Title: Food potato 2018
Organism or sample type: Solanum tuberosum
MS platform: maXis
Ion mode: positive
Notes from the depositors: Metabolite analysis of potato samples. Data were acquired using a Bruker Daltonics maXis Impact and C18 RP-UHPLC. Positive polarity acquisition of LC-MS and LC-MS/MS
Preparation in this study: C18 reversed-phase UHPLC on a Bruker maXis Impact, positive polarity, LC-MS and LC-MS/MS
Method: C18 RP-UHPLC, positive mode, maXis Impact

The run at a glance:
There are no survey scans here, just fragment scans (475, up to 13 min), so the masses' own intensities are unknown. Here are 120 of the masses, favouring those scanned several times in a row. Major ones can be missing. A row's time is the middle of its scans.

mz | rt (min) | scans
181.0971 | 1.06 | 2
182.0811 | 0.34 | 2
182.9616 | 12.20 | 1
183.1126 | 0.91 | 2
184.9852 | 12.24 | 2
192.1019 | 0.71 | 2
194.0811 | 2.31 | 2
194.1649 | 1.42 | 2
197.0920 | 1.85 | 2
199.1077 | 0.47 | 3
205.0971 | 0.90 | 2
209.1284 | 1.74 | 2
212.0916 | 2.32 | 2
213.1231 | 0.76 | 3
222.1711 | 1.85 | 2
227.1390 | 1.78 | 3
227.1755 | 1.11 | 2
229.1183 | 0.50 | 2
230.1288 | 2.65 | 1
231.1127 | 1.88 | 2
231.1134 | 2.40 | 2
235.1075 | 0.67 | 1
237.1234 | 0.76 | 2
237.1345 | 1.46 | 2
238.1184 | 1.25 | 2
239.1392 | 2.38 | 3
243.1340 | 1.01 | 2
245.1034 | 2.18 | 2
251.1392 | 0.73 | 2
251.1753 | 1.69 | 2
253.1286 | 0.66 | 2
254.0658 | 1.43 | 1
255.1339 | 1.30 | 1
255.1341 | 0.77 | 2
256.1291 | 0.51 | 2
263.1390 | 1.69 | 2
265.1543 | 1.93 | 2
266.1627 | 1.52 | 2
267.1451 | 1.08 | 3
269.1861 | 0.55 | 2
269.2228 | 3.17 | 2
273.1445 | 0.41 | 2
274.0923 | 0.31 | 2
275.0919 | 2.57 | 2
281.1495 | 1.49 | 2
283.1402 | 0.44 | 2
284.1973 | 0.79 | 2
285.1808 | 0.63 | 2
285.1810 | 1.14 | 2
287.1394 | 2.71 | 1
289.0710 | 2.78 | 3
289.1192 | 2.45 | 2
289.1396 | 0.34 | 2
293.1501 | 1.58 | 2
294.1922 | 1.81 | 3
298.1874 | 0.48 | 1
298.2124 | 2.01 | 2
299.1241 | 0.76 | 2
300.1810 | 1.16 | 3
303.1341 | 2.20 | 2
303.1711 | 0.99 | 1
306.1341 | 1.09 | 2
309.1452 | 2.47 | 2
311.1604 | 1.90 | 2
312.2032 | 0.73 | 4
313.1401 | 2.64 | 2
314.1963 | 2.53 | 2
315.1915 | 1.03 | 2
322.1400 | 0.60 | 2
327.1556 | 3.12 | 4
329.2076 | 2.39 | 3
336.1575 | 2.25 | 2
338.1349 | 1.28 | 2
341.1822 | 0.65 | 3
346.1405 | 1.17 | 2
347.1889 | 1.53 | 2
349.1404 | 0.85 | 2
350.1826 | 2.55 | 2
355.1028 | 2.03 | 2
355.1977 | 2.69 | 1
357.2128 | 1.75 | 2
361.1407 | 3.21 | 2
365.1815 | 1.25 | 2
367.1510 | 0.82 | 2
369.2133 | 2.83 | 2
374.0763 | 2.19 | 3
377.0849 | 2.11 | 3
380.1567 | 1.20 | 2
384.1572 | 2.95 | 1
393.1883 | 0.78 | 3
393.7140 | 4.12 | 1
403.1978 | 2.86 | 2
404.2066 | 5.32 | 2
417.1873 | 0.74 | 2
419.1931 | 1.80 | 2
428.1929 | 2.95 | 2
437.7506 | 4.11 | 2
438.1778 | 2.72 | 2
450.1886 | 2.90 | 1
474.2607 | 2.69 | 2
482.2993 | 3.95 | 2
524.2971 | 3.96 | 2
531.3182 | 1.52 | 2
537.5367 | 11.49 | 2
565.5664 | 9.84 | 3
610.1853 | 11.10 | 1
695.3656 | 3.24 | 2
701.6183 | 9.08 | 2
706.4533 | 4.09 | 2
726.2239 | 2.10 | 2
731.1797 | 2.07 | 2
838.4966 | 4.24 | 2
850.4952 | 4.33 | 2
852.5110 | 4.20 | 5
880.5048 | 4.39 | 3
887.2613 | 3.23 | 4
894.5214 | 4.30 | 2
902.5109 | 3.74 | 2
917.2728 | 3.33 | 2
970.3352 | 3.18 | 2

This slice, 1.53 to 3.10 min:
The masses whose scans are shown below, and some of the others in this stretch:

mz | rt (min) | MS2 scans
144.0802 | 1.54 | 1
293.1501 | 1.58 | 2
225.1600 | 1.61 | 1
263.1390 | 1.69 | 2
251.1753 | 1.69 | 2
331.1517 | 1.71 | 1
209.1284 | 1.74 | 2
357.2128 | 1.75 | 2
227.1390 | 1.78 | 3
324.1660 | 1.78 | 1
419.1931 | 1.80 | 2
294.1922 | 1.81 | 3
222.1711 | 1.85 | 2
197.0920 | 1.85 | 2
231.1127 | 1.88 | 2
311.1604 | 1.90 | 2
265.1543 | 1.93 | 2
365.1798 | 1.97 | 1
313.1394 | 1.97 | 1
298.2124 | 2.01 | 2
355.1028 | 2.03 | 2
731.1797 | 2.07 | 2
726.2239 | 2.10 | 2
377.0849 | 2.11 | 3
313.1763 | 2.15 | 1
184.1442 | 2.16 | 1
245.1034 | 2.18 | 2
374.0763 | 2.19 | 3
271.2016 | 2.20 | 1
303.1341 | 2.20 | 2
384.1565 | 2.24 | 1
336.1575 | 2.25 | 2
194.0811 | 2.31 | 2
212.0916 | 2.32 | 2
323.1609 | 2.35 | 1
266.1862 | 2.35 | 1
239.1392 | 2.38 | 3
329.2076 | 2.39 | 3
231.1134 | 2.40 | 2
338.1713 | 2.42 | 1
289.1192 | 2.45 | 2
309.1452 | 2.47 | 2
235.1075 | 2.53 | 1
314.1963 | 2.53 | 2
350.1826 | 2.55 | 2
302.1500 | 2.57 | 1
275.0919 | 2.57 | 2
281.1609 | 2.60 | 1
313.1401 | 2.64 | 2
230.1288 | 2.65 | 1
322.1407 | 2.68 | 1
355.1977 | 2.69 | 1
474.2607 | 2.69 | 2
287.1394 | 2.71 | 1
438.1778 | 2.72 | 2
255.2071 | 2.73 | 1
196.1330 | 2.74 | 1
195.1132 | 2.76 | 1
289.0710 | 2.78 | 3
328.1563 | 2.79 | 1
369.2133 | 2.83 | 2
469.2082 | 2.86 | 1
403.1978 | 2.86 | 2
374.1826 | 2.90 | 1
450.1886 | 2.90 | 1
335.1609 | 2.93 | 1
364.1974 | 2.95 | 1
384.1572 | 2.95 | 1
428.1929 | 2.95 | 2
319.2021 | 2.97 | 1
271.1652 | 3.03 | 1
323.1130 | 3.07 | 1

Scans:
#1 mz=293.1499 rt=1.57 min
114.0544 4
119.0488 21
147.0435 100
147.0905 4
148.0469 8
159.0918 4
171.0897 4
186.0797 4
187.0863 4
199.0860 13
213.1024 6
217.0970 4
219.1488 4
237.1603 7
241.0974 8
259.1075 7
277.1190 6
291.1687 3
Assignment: Ion C15H21N2O4+, likely [M+H]+ of C15H20N2O4; structure open. Likely class: Cinnamic acids and derivatives.
Candidates for C15H20N2O4 [M+H]+, with the chance of each:
  NC(CCCCNC(=O)C=Cc1ccc(O)cc1)C(=O)O (in silico) (14%)
  none of these (86%)
Peak formulas, by exact mass:
  m/z 114.0544 C5H8NO2+
  m/z 119.0488 C8H7O+
  m/z 147.0435 C9H7O2+
  m/z 199.0860 C12H11N2O+
  m/z 213.1024 C13H13N2O+
  m/z 217.0970 C12H13N2O2+ (C3H8O2 lost)
  m/z 237.1603 C13H21N2O2+ (C2O2 lost)
  m/z 241.0974 C14H13N2O2+
  m/z 259.1075 C14H15N2O3+
  m/z 277.1190 C14H17N2O4+ (CH4 lost)

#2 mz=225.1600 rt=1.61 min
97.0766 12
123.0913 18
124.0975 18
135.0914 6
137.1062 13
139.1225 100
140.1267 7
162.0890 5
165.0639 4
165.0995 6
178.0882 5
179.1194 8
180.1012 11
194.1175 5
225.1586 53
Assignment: Ion C12H21N2O2+, likely [M+H]+ of C12H20N2O2; structure open.
Peak formulas, by exact mass:
  m/z 97.0766 C5H9N2+
  m/z 123.0913 C7H11N2+
  m/z 135.0914 C8H11N2+ (C4H10O2 lost)
  m/z 137.1062 C8H13N2+ (C4H8O2 lost)
  m/z 139.1225 C8H15N2+ (C4H6O2 lost)
  m/z 180.1012 C10H14NO2+ (C2H7N lost)
  m/z 194.1175 C11H16NO2+ (CH5N lost)
  m/z 225.1586 C12H21N2O2+ precursor

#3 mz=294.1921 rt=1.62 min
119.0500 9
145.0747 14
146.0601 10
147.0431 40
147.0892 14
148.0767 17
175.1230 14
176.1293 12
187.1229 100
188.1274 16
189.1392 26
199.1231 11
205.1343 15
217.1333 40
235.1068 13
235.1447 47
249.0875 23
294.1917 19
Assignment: Ion C14H24N5O2+, likely [M+H]+ of C14H23N5O2; structure open. A better scan would help confirm this.
Peak formulas, by exact mass:
  m/z 119.0500 C8H7O+
  m/z 145.0747 C9H9N2+
  m/z 146.0601 C9H8NO+
  m/z 147.0431 C9H7O2+
  m/z 175.1230 C11H15N2+
  m/z 176.1293 C11H16N2+•
  m/z 187.1229 C12H15N2+
  m/z 189.1392 C12H17N2+
  m/z 199.1231 C13H15N2+
  m/z 205.1343 C12H17N2O+ (C2H7N3O lost)
  m/z 217.1333 C13H17N2O+ (CH7N3O lost)
  m/z 235.1447 C13H19N2O2+ (CH5N3 lost)
  m/z 294.1917 C14H24N5O2+ precursor

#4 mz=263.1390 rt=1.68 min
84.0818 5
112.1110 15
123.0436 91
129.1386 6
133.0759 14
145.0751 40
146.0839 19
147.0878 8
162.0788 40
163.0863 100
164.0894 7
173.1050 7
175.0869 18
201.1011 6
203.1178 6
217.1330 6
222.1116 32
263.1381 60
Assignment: Best ion formula, uncertain: C14H19N2O3+.
Peak formulas, by exact mass:
  m/z 84.0818 C5H10N+
  m/z 112.1110 C7H14N+
  m/z 123.0436 C7H7O2+
  m/z 133.0759 C8H9N2+
  m/z 145.0751 C9H9N2+
  m/z 146.0839 C9H10N2+•
  m/z 162.0788 C9H10N2O+•
  m/z 163.0863 C9H11N2O+
  m/z 175.0869 C10H11N2O+ (C4H8O2 lost)
  m/z 201.1011 C12H13N2O+ (C2H6O2 lost)
  m/z 203.1178 C12H15N2O+ (C2H4O2 lost)
  m/z 217.1330 C13H17N2O+ (CH2O2 lost)
  m/z 222.1116 C12H16NO3+ (C2H3N lost)
  m/z 263.1381 C14H19N2O3+ precursor

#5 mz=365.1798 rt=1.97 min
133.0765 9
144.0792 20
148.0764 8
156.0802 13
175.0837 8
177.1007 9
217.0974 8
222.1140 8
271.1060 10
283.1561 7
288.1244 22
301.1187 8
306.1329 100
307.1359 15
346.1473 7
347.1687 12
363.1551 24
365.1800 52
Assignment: Neutral losses: H2O to 347.1687. Small ions: 156.0802 C11H10N+.

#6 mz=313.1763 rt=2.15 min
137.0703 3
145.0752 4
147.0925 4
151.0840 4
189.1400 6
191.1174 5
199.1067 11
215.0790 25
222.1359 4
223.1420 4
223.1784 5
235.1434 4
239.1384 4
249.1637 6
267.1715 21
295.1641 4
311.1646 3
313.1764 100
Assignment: Best ion formula, uncertain: C15H25N2O5+.
Peak formulas, by exact mass:
  m/z 137.0703 C7H9N2O+
  m/z 145.0752 C9H9N2+
  m/z 147.0925 C9H11N2+
  m/z 191.1174 C11H15N2O+
  m/z 199.1067 C9H15N2O3+
  m/z 215.0790 C9H13NO5+•
  m/z 222.1359 C12H18N2O2+•
  m/z 223.1420 C12H19N2O2+ (C3H6O3 lost)
  m/z 223.1784 C13H23N2O+ (C2H2O4 lost)
  m/z 235.1434 C13H19N2O2+ (C2H6O3 lost)
  m/z 239.1384 C12H19N2O3+ (C3H6O2 lost)
  m/z 267.1715 C14H23N2O3+ (CH2O2 lost)
  m/z 295.1641 C15H23N2O4+ (H2O lost)
  m/z 313.1764 C15H25N2O5+ precursor

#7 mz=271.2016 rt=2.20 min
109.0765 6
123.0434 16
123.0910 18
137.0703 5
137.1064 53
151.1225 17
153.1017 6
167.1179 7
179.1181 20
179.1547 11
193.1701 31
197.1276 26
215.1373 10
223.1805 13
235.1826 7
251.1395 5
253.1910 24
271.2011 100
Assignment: Ion C14H27N2O3+, likely [M+H]+ of C14H26N2O3; structure open.
Peak formulas, by exact mass:
  m/z 109.0765 C6H9N2+
  m/z 123.0434 C7H7O2+
  m/z 123.0910 C7H11N2+
  m/z 137.0703 C7H9N2O+
  m/z 137.1064 C8H13N2+
  m/z 151.1225 C9H15N2+
  m/z 153.1017 C8H13N2O+
  m/z 167.1179 C9H15N2O+
  m/z 179.1547 C11H19N2+ (C3H8O3 lost)
  m/z 193.1701 C12H21N2+ (C2H6O3 lost)
  m/z 197.1276 C10H17N2O2+ (C4H10O lost)
  m/z 215.1373 C10H19N2O3+ (C4H8 lost)
  m/z 223.1805 C13H23N2O+ (CH4O2 lost)
  m/z 253.1910 C14H25N2O2+ (H2O lost)
  m/z 271.2011 C14H27N2O3+ precursor

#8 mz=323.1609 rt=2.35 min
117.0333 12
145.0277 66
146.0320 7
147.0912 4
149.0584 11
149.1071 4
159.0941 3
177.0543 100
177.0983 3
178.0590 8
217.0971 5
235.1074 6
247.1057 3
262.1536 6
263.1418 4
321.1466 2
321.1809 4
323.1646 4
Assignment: Ion C16H23N2O5+, likely [M+H]+ of C16H22N2O5; structure open. Likely class: Cinnamic acids and derivatives.
Candidates for C16H22N2O5 [M+H]+, with the chance of each:
  Feruloyl lysine, COc1cc(C=CC(=O)NCCCCC(N)C(=O)O)ccc1O (in silico) (12%)
  COc1cc(C=CC(=O)NC(CCCCN)C(=O)O)ccc1O (in silico) (3%)
  none of these (85%)
Peak formulas, by exact mass:
  m/z 117.0333 C8H5O+
  m/z 145.0277 C9H5O2+
  m/z 149.0584 C9H9O2+
  m/z 149.1071 C9H13N2+
  m/z 177.0543 C10H9O3+
  m/z 217.0971 C12H13N2O2+
  m/z 235.1074 C12H15N2O3+ (C4H8O2 lost)

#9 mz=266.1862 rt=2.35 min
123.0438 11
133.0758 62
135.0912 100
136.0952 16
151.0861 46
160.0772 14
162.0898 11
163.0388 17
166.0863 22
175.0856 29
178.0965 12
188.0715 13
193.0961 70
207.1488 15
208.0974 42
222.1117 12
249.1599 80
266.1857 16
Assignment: Best ion formula, uncertain: C14H24N3O2+.
Peak formulas, by exact mass:
  m/z 123.0438 C7H7O2+
  m/z 133.0758 C8H9N2+
  m/z 135.0912 C8H11N2+
  m/z 151.0861 C8H11N2O+
  m/z 162.0898 C10H12NO+
  m/z 166.0863 C9H12NO2+
  m/z 178.0965 C9H12N3O+ (C5H12O lost)
  m/z 193.0961 C10H13N2O2+ (C4H11N lost)
  m/z 207.1488 C12H19N2O+ (C2H5NO lost)
  m/z 249.1599 C14H21N2O2+ (NH3 lost)
  m/z 266.1857 C14H24N3O2+ precursor

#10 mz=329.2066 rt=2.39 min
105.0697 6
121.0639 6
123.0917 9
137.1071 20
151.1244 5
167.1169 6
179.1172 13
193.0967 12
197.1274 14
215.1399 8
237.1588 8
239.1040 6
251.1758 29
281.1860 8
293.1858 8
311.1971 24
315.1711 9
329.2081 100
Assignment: Ion C16H29N2O5+, likely [M+H]+ of C16H28N2O5; structure open.
Peak formulas, by exact mass:
  m/z 105.0697 C8H9+
  m/z 121.0639 C8H9O+
  m/z 123.0917 C7H11N2+
  m/z 137.1071 C8H13N2+
  m/z 167.1169 C9H15N2O+
  m/z 179.1172 C10H15N2O+
  m/z 197.1274 C10H17N2O2+
  m/z 215.1399 C10H19N2O3+
  m/z 237.1588 C13H21N2O2+ (C3H8O3 lost)
  m/z 251.1758 C14H23N2O2+ (C2H6O3 lost)
  m/z 281.1860 C15H25N2O3+ (CH4O2 lost)
  m/z 293.1858 C16H25N2O3+ (2 H2O lost)
  m/z 311.1971 C16H27N2O4+ (H2O lost)
  m/z 329.2081 C16H29N2O5+ precursor

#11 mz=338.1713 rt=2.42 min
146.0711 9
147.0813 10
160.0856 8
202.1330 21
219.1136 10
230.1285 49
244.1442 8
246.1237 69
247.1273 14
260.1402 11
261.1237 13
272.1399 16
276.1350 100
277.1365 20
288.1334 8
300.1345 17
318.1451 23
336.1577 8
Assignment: Ion C16H24N3O5+, likely [M+H]+ of C16H23N3O5; structure open.

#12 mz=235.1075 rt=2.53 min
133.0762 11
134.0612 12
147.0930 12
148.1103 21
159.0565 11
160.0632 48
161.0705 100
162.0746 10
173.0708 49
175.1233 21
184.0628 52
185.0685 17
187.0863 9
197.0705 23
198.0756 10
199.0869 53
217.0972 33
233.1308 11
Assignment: Ion formula C12H15N2O3+; adduct and structure open.
Peak formulas, by exact mass:
  m/z 133.0762 C8H9N2+
  m/z 160.0632 C9H8N2O+•
  m/z 161.0705 C9H9N2O+ (C3H6O2 lost)
  m/z 173.0708 C10H9N2O+ (C2H6O2 lost)
  m/z 184.0628 C11H8N2O+•
  m/z 187.0863 C11H11N2O+ (CH4O2 lost)
  m/z 199.0869 C12H11N2O+ (2 H2O lost)
  m/z 217.0972 C12H13N2O2+ (H2O lost)

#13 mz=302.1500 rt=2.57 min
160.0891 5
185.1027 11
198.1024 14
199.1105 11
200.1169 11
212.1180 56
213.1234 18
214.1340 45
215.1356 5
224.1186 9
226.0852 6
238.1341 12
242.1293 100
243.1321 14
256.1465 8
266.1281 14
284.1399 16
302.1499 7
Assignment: Ion C16H20N3O3+, likely [M+H]+ of C16H19N3O3; structure open.
Peak formulas, by exact mass:
  m/z 198.1024 C12H12N3+
  m/z 199.1105 C14H15O+
  m/z 200.1169 C12H14N3+
  m/z 212.1180 C13H14N3+ (C3H6O3 lost)
  m/z 214.1340 C13H16N3+ (C3H4O3 lost)
  m/z 224.1186 C14H14N3+ (C2H6O3 lost)
  m/z 226.0852 C14H12NO2+ (C2H8N2O lost)
  m/z 238.1341 C15H16N3+ (CH2O2 + H2O lost)
  m/z 242.1293 C14H16N3O+ (C2H4O2 lost)
  m/z 266.1281 C16H16N3O+ (2 H2O lost)
  m/z 284.1399 C16H18N3O2+ (H2O lost)
  m/z 302.1499 C16H20N3O3+ precursor

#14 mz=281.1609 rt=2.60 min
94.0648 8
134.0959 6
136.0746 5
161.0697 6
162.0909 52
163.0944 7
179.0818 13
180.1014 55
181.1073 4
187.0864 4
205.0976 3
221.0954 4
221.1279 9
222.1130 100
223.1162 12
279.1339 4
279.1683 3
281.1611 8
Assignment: C13H21N4O3+ fits the precursor's mass; [M+H]+ of C13H20N4O3. Structure not assigned.
Peak formulas, by exact mass:
  m/z 94.0648 C6H8N+
  m/z 134.0959 C9H12N+
  m/z 136.0746 C8H10NO+
  m/z 161.0697 C9H9N2O+
  m/z 162.0909 C10H12NO+
  m/z 179.0818 C9H11N2O2+
  m/z 180.1014 C10H14NO2+
  m/z 187.0864 C11H11N2O+
  m/z 221.1279 C12H17N2O2+ (CH4N2O lost)
  m/z 222.1130 C12H16NO3+ (CH5N3 lost)
  m/z 281.1611 C13H21N4O3+ precursor

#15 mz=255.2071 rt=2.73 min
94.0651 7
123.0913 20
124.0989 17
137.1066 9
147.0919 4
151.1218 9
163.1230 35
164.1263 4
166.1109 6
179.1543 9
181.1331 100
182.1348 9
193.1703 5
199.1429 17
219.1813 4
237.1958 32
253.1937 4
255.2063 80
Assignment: Ion formula C14H27N2O2+; adduct and structure open.
Peak formulas, by exact mass:
  m/z 94.0651 C6H8N+
  m/z 123.0913 C7H11N2+
  m/z 137.1066 C8H13N2+
  m/z 151.1218 C9H15N2+
  m/z 179.1543 C11H19N2+ (C3H8O2 lost)
  m/z 181.1331 C10H17N2O+ (C4H10O lost)
  m/z 193.1703 C12H21N2+ (C2H6O2 lost)
  m/z 199.1429 C10H19N2O2+ (C4H8 lost)
  m/z 237.1958 C14H25N2O+ (H2O lost)
  m/z 255.2063 C14H27N2O2+ precursor

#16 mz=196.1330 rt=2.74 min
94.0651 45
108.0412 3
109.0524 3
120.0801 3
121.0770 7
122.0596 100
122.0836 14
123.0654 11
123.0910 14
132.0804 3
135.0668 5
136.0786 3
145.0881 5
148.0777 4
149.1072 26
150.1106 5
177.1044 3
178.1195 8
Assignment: Ion formula C11H18NO2+; adduct and structure open.
Peak formulas, by exact mass:
  m/z 94.0651 C6H8N+
  m/z 122.0596 C7H8NO+ (C4H10O lost)

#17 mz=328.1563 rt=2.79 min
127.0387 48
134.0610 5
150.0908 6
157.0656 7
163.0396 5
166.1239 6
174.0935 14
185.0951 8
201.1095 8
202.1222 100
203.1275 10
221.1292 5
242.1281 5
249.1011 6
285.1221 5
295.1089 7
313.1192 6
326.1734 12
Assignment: Ion C19H22NO4+, likely [M+H]+ of C19H21NO4; structure open. A better scan would help confirm this.
Candidates for C19H21NO4 [M+H]+, with the chance of each:
  CCN(CC)c1ccc(C=CC(=O)C2C(=O)C=C(C)OC2=O)cc1 (11%)
  none of these (89%)
Peak formulas, by exact mass:
  m/z 127.0387 C6H7O3+
  m/z 150.0908 C9H12NO+
  m/z 157.0656 C11H9O+
  m/z 163.0396 C9H7O3+
  m/z 185.0951 C13H13O+
  m/z 202.1222 C13H16NO+

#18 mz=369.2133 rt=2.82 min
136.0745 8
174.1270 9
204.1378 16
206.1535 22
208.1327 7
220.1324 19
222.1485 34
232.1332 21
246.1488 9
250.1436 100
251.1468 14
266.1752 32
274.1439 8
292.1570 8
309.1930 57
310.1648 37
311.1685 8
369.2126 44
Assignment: Neutral losses: C2H4O2 to 309.1930. Small ions: 174.1270 C12H16N+. Candidate ion formulas, none certain: C17H29N4O5+, score 0.08.

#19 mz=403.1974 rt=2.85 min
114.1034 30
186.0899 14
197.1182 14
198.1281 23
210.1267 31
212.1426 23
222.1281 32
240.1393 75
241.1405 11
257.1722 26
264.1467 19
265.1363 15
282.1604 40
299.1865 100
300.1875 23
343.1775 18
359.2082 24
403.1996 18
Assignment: Neutral losses: CO2 to 359.2082.

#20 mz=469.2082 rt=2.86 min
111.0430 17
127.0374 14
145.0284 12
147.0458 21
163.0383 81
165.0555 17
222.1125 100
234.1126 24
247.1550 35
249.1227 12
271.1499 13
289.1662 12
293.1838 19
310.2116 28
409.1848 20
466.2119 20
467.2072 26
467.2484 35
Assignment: Best ion formula, uncertain: C24H29N4O6+.
Peak formulas, by exact mass:
  m/z 111.0430 C6H7O2+
  m/z 127.0374 C4H5N3O2+•
  m/z 145.0284 C9H5O2+
  m/z 163.0383 C9H7O3+
  m/z 165.0555 C9H9O3+
  m/z 222.1125 C12H16NO3+
  m/z 234.1126 C13H16NO3+
  m/z 249.1227 C13H17N2O3+
  m/z 289.1662 C15H21N4O2+
  m/z 293.1838 C16H25N2O3+
  m/z 409.1848 C22H25N4O4+ (C2H4O2 lost)

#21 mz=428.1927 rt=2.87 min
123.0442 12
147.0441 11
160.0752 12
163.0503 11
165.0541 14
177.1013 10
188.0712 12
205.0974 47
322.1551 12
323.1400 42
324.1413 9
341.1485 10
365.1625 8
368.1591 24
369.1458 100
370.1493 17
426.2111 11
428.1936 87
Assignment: Best ion formula, uncertain: C21H26N5O5+.
Peak formulas, by exact mass:
  m/z 123.0442 C7H7O2+
  m/z 147.0441 C9H7O2+
  m/z 160.0752 C10H10NO+
  m/z 163.0503 C8H7N2O2+
  m/z 165.0541 C9H9O3+
  m/z 177.1013 C10H13N2O+
  m/z 188.0712 C11H10NO2+
  m/z 205.0974 C11H13N2O2+
  m/z 322.1551 C19H20N3O2+
  m/z 323.1400 C19H19N2O3+
  m/z 341.1485 C19H21N2O4+ (C2H5N3O lost)
  m/z 365.1625 C20H21N4O3+ (CH5NO2 lost)
  m/z 368.1591 C20H22N3O4+ (CH4N2O lost)
  m/z 369.1458 C20H21N2O5+ (CH5N3 lost)
  m/z 428.1936 C21H26N5O5+ precursor

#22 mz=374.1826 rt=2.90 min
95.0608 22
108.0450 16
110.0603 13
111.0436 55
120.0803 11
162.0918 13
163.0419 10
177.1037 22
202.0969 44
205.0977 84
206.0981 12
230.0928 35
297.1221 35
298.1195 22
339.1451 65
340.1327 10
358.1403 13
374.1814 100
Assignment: Best ion formula, uncertain: C18H24N5O4+.
Peak formulas, by exact mass:
  m/z 95.0608 C5H7N2+
  m/z 108.0450 C6H6NO+
  m/z 110.0603 C6H8NO+
  m/z 111.0436 C6H7O2+
  m/z 120.0803 C8H10N+
  m/z 162.0918 C10H12NO+
  m/z 202.0969 C11H12N3O+
  m/z 205.0977 C11H13N2O2+
  m/z 230.0928 C12H12N3O2+
  m/z 297.1221 C17H17N2O3+ (CH7N3O lost)
  m/z 339.1451 C18H19N4O3+ (H2O + NH3 lost)
  m/z 374.1814 C18H24N5O4+ precursor

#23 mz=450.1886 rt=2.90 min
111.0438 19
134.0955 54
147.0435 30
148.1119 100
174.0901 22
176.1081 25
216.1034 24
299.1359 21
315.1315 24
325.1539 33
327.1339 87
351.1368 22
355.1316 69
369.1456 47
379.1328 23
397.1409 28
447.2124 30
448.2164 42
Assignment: Best ion formula, uncertain: C21H28N3O8+. Another ion of the same compound would help confirm this.
Peak formulas, by exact mass:
  m/z 111.0438 C6H7O2+
  m/z 134.0955 C9H12N+
  m/z 147.0435 C9H7O2+
  m/z 148.1119 C10H14N+
  m/z 174.0901 C11H12NO+
  m/z 299.1359 C14H21NO6+•
  m/z 315.1315 C17H19N2O4+
  m/z 325.1539 C19H21N2O3+
  m/z 327.1339 C18H19N2O4+
  m/z 369.1456 C20H21N2O5+
  m/z 397.1409 C21H21N2O6+ (2 H2O + NH3 lost)

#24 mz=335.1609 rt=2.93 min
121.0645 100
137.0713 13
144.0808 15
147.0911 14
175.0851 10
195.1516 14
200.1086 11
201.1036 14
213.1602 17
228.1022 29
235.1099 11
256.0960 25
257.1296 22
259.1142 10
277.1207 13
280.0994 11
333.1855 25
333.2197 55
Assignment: Small ions: 147.0911 C9H11N2+, 144.0808 C10H10N+.

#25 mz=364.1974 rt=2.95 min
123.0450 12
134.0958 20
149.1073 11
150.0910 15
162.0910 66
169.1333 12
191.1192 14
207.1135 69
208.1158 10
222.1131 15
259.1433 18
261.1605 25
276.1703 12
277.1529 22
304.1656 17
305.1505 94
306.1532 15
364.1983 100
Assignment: Best ion formula, uncertain: C17H26N5O4+. A better scan would help confirm this.
Peak formulas, by exact mass:
  m/z 123.0450 C7H7O2+
  m/z 134.0958 C9H12N+
  m/z 149.1073 C9H13N2+
  m/z 150.0910 C9H12NO+
  m/z 162.0910 C10H12NO+
  m/z 169.1333 C9H17N2O+
  m/z 207.1135 C11H15N2O2+
  m/z 222.1131 C12H16NO3+
  m/z 259.1433 C15H19N2O2+
  m/z 261.1605 C15H21N2O2+
  m/z 276.1703 C15H22N3O2+ (C2H4N2O2 lost)
  m/z 277.1529 C15H21N2O3+ (C2H5N3O lost)
  m/z 304.1656 C16H22N3O3+ (CH4N2O lost)
  m/z 305.1505 C16H21N2O4+ (CH5N3 lost)
  m/z 364.1983 C17H26N5O4+ precursor

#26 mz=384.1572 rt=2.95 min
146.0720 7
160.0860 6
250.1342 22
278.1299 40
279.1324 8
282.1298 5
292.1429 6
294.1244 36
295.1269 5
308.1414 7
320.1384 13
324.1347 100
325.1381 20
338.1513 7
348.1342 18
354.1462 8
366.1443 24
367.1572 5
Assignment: Best ion formula, uncertain: C20H22N3O5+.
Peak formulas, by exact mass:
  m/z 160.0860 C9H10N3+
  m/z 250.1342 C16H16N3+
  m/z 292.1429 C18H18N3O+ (C2H4O4 lost)
  m/z 320.1384 C19H18N3O2+ (CH2O2 + H2O lost)
  m/z 324.1347 C18H18N3O3+ (C2H4O2 lost)
  m/z 338.1513 C19H20N3O3+ (CH2O2 lost)
  m/z 348.1342 C20H18N3O3+ (2 H2O lost)
  m/z 354.1462 C19H20N3O4+ (CH2O lost)
  m/z 366.1443 C20H20N3O4+ (H2O lost)

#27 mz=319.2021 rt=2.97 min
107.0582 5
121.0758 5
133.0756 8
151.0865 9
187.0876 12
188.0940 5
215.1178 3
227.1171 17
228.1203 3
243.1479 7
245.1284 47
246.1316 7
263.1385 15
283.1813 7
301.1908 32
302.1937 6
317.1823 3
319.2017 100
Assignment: Ion C18H27N2O3+, likely [M+H]+ of C18H26N2O3; structure open.
Peak formulas, by exact mass:
  m/z 121.0758 C7H9N2+
  m/z 133.0756 C8H9N2+
  m/z 151.0865 C8H11N2O+
  m/z 187.0876 C11H11N2O+
  m/z 215.1178 C13H15N2O+
  m/z 243.1479 C15H19N2O+ (C3H8O2 lost)
  m/z 245.1284 C14H17N2O2+ (C4H10O lost)
  m/z 263.1385 C14H19N2O3+ (C4H8 lost)
  m/z 283.1813 C18H23N2O+ (2 H2O lost)
  m/z 301.1908 C18H25N2O2+ (H2O lost)
  m/z 319.2017 C18H27N2O3+ precursor

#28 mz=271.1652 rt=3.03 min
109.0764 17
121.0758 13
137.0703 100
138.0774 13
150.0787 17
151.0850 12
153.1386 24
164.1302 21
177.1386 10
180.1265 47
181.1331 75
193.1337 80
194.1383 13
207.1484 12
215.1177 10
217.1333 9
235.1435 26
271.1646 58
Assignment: Neutral losses: 2 H2O to 235.1435, CH2O2 + H2O to 207.1484. Candidate ion formulas, none certain: C13H23N2O4+, score 0.87. Top candidate: [M+H]+ of C13H22N2O4. Under C13H23N2O4+: assigned product ions: 235.1435 C13H19N2O2+, 217.1333 C13H17N2O+, 207.1484 C12H19N2O+, 193.1337 C11H17N2O+, 181.1331 C10H17N2O+, 177.1386 C11H17N2+, 153.1386 C9H17N2+, 137.0703 C7H9N2O+, 121.0758 C7H9N2+, 109.0764 C6H9N2+.

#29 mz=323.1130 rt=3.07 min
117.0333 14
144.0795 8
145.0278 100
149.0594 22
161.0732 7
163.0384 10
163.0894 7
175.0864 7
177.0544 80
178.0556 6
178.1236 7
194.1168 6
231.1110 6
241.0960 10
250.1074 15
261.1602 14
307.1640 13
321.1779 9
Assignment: Ion C16H19O7+, likely [M+H]+ of C16H18O7; structure open. Likely class: Cinnamic acids and derivatives.
Peak formulas, by exact mass:
  m/z 117.0333 C8H5O+
  m/z 145.0278 C9H5O2+
  m/z 149.0594 C9H9O2+
  m/z 163.0384 C9H7O3+
  m/z 177.0544 C10H9O3+

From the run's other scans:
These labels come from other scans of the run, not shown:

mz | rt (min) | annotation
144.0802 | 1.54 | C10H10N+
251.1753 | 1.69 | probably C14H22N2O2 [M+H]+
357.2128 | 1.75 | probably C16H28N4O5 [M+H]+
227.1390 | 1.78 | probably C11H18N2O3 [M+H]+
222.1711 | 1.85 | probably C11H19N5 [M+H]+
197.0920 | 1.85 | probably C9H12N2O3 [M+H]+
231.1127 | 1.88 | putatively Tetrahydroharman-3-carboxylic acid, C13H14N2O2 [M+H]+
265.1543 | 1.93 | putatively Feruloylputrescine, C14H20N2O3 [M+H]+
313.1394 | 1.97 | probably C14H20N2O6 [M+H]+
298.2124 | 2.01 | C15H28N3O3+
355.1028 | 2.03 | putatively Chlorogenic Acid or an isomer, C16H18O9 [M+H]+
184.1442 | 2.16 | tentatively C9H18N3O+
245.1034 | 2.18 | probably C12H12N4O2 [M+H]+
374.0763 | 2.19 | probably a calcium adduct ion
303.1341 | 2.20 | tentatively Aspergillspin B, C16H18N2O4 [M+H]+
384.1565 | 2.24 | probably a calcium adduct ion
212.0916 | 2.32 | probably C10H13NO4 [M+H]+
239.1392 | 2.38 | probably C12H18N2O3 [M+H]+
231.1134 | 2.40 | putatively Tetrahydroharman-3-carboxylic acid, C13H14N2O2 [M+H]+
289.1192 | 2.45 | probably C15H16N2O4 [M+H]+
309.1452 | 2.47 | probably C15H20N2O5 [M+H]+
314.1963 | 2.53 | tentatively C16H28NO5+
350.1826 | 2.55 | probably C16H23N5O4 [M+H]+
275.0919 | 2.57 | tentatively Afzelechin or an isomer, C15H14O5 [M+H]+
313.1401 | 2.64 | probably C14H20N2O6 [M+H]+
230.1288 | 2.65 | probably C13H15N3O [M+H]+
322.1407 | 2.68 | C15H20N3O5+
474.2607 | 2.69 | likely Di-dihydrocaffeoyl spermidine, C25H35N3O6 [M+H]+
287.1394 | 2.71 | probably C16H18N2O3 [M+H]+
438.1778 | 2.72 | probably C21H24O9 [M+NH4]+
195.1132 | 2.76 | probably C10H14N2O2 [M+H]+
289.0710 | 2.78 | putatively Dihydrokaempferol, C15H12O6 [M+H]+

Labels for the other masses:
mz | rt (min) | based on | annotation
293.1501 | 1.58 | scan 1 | probably C15H20N2O4 [M+H]+
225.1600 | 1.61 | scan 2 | probably C12H20N2O2 [M+H]+
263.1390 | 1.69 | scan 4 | tentatively C14H19N2O3+
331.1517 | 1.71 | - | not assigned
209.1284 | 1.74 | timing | probably [M+H-H2O]+ of the molecule that gives 227.1390 (C11H18N2O3)
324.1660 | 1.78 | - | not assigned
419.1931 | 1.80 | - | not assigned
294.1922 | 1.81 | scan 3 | probably C14H23N5O2 [M+H]+
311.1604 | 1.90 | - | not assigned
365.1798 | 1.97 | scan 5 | not assigned
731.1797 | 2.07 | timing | probably [2M+Na]+ of the molecule that gives 355.1028 (putatively Chlorogenic Acid or an isomer)
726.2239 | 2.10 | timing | probably [2M+NH4]+ of the molecule that gives 355.1028 (putatively Chlorogenic Acid or an isomer)
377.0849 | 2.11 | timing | probably [M+Na]+ of the molecule that gives 355.1028 (putatively Chlorogenic Acid or an isomer)
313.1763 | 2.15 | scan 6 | tentatively C15H25N2O5+
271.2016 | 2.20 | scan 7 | probably C14H26N2O3 [M+H]+
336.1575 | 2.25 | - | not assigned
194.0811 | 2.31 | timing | probably [M+H-H2O]+ of the molecule that gives 212.0916 (C10H13NO4)
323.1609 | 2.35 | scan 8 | probably C16H22N2O5 [M+H]+
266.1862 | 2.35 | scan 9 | tentatively C14H24N3O2+
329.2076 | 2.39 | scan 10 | probably C16H28N2O5 [M+H]+
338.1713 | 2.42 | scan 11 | probably C16H23N3O5 [M+H]+
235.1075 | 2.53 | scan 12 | C12H15N2O3+
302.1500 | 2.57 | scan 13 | probably C16H19N3O3 [M+H]+
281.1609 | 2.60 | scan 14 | probably C13H20N4O3 [M+H]+
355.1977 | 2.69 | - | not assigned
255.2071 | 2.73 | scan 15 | C14H27N2O2+
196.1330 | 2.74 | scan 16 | C11H18NO2+
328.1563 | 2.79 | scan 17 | probably C19H21NO4 [M+H]+
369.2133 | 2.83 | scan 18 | not assigned
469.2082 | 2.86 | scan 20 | tentatively C24H29N4O6+
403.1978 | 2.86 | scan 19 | not assigned
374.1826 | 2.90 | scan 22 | tentatively C18H24N5O4+
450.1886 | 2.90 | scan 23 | tentatively C21H28N3O8+
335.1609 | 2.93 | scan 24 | not assigned
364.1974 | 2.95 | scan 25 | tentatively C17H26N5O4+
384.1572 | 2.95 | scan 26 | tentatively C20H22N3O5+
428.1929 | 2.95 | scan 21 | tentatively C21H26N5O5+
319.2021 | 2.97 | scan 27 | probably C18H26N2O3 [M+H]+
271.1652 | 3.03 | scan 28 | not assigned
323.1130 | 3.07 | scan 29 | probably C16H18O7 [M+H]+

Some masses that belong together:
- At 1.78 min, 2 masses probably come from one molecule, C11H18N2O3: 227.1390 [M+H]+ and 209.1284 [M+H-H2O]+.
- At 2.03 min, 4 masses probably come from one molecule, putatively Chlorogenic Acid or an isomer (C16H18O9): 355.1028 [M+H]+, 377.0849 [M+Na]+, 731.1797 [2M+Na]+ and 726.2239 [2M+NH4]+.
- At 2.32 min, 2 masses probably come from one molecule, C10H13NO4: 212.0916 [M+H]+ and 194.0811 [M+H-H2O]+.